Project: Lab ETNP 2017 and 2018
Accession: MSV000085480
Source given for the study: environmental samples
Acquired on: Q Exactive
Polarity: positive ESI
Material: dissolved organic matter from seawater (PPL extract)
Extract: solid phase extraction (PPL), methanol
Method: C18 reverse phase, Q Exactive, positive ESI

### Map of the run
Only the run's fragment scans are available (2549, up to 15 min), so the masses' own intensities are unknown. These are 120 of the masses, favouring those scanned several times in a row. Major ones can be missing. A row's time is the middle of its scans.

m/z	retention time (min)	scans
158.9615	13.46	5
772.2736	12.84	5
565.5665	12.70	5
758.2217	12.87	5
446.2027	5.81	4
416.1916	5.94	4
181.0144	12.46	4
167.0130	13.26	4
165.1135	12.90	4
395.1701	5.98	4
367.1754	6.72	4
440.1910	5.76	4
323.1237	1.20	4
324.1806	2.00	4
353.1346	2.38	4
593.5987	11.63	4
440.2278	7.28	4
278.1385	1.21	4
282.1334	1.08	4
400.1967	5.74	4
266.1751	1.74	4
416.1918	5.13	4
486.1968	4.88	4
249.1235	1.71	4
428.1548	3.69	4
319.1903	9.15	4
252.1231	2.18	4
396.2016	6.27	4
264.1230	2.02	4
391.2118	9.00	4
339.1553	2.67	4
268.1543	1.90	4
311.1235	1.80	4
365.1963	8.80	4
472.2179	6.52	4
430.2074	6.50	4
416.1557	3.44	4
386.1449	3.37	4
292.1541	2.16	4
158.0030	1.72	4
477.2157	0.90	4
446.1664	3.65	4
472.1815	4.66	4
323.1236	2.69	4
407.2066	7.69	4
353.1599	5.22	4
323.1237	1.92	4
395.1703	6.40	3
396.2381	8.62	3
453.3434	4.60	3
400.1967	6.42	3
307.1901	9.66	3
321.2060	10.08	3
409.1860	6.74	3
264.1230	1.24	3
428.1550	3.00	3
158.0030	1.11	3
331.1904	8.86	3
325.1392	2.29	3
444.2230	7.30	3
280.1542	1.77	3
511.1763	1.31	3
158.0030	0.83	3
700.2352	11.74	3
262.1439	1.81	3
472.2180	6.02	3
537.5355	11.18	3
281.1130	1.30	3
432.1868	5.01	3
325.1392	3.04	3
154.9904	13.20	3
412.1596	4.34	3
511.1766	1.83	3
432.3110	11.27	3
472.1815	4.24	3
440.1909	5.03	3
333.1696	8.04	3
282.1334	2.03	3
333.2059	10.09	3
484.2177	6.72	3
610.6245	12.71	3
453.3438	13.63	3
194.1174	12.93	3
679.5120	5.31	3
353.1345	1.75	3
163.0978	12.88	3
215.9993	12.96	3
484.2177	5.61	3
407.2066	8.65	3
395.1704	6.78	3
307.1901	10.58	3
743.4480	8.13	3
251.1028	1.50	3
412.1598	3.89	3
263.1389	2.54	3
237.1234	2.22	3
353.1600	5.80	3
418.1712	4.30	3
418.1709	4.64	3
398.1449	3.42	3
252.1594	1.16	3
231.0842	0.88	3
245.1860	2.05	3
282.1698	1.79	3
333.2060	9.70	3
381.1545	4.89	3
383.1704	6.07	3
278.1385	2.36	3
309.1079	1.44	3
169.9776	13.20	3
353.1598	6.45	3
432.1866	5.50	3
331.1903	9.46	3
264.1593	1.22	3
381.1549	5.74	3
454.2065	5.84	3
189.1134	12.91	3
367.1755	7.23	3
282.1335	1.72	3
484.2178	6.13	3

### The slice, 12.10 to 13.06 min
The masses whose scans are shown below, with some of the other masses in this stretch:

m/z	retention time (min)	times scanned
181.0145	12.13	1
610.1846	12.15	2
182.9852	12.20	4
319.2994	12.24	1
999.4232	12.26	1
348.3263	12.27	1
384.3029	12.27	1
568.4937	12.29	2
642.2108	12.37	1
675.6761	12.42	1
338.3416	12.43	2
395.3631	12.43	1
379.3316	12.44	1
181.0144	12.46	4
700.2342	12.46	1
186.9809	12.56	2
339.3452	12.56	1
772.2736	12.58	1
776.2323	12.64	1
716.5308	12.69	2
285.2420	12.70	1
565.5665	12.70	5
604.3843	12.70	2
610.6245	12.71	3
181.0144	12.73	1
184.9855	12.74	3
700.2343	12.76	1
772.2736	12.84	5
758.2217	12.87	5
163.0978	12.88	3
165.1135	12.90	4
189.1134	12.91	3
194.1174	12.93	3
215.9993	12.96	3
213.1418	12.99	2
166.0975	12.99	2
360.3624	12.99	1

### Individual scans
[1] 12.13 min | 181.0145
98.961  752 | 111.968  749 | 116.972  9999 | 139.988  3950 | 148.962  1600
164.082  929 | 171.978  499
Reads as inorganic or metal-containing ion. (p = 0.80)

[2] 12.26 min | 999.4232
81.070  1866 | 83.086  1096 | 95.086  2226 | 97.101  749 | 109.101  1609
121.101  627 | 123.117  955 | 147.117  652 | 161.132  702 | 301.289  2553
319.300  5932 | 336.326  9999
Low-mass fragments fit 161.132 C12H17+, 147.117 C11H15+, 123.117 C9H15+, 121.101 C9H13+, 109.101 C8H13+, 97.101 C7H13+, 95.086 C7H11+, 83.086 C6H11+, 81.070 C6H9+.

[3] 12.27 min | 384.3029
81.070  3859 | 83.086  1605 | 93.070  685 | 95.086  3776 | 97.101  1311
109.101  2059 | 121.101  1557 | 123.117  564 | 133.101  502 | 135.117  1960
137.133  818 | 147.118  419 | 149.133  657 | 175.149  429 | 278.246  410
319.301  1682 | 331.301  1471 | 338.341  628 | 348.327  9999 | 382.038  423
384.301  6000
Precursor loses HCl to 348.327. Low-mass fragments fit 149.133 C11H17+, 137.133 C10H17+, 135.117 C10H15+, 123.117 C9H15+, 121.101 C9H13+, 109.101 C8H13+, 97.101 C7H13+, 95.086 C7H11+, 93.070 C7H9+, 83.086 C6H11+, 81.070 C6H9+.

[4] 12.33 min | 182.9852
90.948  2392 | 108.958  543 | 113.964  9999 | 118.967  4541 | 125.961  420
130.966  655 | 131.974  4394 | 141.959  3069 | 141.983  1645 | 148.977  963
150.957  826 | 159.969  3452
Probably not a sample metabolite as such: iron adduct ion, FeC5H7N2O2+. (p = 0.91)

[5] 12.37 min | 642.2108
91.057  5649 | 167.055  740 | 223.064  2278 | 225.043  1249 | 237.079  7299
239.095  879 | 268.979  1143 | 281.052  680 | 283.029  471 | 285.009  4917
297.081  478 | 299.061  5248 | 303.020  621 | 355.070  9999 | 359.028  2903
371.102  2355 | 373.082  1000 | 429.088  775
Reads as siloxane background ion. (p = 0.95)

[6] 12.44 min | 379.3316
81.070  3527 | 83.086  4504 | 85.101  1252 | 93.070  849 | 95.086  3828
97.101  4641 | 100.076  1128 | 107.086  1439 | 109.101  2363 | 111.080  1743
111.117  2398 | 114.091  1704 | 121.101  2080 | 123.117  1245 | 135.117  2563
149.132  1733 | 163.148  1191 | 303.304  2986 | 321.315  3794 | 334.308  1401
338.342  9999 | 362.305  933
Low-mass fragments fit 163.148 C12H19+, 149.132 C11H17+, 135.117 C10H15+, 123.117 C9H15+, 121.101 C9H13+, 114.091 C6H12NO+, 111.117 C8H15+, 111.080 C7H11O+, 109.101 C8H13+, 107.086 C8H11+, 100.076 C5H10NO+, 97.101 C7H13+, 95.086 C7H11+, 93.070 C7H9+, 85.101 C6H13+, 83.086 C6H11+, 81.070 C6H9+.

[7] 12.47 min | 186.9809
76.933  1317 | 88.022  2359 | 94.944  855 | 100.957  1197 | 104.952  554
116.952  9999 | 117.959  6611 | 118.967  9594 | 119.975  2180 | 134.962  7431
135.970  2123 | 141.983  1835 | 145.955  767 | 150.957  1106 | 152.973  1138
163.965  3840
Reads as inorganic or metal-containing ion. (p = 0.80)

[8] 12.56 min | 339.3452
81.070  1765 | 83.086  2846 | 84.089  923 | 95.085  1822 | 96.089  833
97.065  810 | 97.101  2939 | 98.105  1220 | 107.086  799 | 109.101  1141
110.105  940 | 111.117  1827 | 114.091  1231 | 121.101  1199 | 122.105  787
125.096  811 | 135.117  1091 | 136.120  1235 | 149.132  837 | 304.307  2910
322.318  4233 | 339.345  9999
The ion is C22H44NO+. What was isolated is the M+1 isotope of that ion. (p = 0.98)

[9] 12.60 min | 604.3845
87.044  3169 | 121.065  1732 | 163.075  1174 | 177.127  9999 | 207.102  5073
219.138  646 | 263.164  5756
[M+NH4]+ of C34H50O8, probably Cc1cc(CCC(=O)OCCOCCOCCOC(=O)CCc2cc(C)c(O)c(C(C)(C)C)c2)cc(C(C)(C)C)c1O. (p = 0.85). Likely class: Benzene and substituted derivatives.
Peak formulas, by exact mass: 263.164 C16H23O3+ (*CCOC(=O)CCc1cc(C)c(O)c(C(C)(C)C)c1) | 219.138 C14H19O2+ (*C(=O)CCc1cc(C)c(O)c(C(C)(C)C)c1) | 207.102 C12H15O3+ | 177.127 C12H17O+ (*Cc1cc(C)c(O)c(C(C)(C)C)c1) | 163.075 C10H11O2+ | 121.065 C8H9O+ | 87.044 C4H7O2+
Chance of each structure for C34H50O8 [M+NH4]+: Cc1cc(CCC(=O)OCCOCCOCCOC(=O)CCc2cc(C)c(O)c(C(C)(C)C)c2)cc(C(C)(C)C)c1O (85%) | other (15%)

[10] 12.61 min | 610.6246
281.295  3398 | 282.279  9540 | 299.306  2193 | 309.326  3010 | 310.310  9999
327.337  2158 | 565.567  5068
Precursor loses C2H7N to 565.567. Ranked ion formulas (unconfirmed): C38H80N3O2+ 0.83. The first would be C38H79N3O2 as [M+H]+. Assuming C38H80N3O2+: assigned ions: 565.567 C36H73N2O2+, 327.337 C20H43N2O+, 310.310 C20H40NO+, 309.326 C20H41N2+, 299.306 C18H39N2O+, 282.279 C18H36NO+, 281.295 C18H37N2+.

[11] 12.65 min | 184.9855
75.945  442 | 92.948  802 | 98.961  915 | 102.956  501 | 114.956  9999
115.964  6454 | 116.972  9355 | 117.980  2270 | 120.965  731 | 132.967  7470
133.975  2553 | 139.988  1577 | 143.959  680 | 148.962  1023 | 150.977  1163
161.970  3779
Reads as inorganic or metal-containing ion. (p = 0.80)

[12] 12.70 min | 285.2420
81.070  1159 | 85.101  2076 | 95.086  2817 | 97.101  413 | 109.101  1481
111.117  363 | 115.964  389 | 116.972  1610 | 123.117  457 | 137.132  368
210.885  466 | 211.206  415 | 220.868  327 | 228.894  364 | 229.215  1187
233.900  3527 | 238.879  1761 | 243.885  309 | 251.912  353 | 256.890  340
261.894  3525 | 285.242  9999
The ion is C17H33O3+. A better scan would help confirm this.

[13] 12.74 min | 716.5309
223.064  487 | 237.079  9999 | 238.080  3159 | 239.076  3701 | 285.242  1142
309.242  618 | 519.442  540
Tentative composition C39H74NO10+. (p = 0.56).
Peak formulas, by exact mass: 519.442 C33H59O4+ (loss of C6H15NO6) | 309.242 C19H33O3+ | 285.242 C17H33O3+ | 239.076 C8H15O8+ | 237.079 C15H11NO2+•

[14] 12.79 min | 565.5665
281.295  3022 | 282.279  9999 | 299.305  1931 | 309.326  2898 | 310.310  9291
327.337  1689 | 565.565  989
[M+H]+ of C36H72N2O2; probably N-[2-(hexadecanoylamino)ethyl]octadecanamide, CCCCCCCCCCCCCCCCCC(=O)NCCNC(=O)CCCCCCCCCCCCCCC or a near isomer. (p = 0.73).
Peak formulas, by exact mass: 565.565 C36H73N2O2+ (precursor) | 327.337 C20H43N2O+ | 310.310 C20H40NO+ | 309.326 C20H41N2+ | 299.305 C18H39N2O+ | 282.279 C18H36NO+ | 281.295 C18H37N2+

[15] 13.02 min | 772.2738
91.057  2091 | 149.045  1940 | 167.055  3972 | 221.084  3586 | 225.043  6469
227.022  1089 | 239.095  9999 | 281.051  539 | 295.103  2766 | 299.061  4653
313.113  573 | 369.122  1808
Reads as siloxane background ion. (p = 0.95)

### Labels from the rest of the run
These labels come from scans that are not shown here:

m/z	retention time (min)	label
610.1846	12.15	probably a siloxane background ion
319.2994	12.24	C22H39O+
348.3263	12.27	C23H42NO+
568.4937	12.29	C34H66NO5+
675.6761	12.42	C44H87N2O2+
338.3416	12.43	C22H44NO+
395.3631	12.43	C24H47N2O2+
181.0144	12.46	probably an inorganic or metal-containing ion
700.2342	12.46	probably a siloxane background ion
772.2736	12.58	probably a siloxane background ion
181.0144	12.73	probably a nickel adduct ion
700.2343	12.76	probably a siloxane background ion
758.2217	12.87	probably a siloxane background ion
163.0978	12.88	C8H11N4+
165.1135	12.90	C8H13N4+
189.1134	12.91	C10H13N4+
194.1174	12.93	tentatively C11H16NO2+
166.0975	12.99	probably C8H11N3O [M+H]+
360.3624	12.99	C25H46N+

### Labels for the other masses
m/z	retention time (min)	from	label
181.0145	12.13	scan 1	probably an inorganic or metal-containing ion
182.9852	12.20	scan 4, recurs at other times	probably an iron adduct ion (perhaps background, or a peak's tail)
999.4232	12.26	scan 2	unlabelled
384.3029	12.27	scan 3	unlabelled
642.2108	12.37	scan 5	probably a siloxane background ion
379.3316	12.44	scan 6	unlabelled
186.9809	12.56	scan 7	probably an inorganic or metal-containing ion
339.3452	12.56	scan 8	perhaps an isotope peak of C22H44NO+
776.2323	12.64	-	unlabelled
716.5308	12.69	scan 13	tentatively C39H74NO10+
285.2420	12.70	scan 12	probably C17H33O3+
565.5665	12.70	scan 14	likely N-[2-(hexadecanoylamino)ethyl]octadecanamide or an isomer, C36H72N2O2 [M+H]+, usually a lab contaminant
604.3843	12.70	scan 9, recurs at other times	likely Cc1cc(CCC(=O)OCCOCCOCCOC(=O)CCc2cc(C)c(O)c(C(C)(C)C)c2)cc(C(C)(C)C)c1O, C34H50O8 [M+NH4]+, usually a lab contaminant (perhaps background, or a peak's tail)
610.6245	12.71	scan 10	unlabelled
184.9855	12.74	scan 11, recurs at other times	probably an inorganic or metal-containing ion (perhaps background, or a peak's tail)
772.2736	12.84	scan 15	probably a siloxane background ion
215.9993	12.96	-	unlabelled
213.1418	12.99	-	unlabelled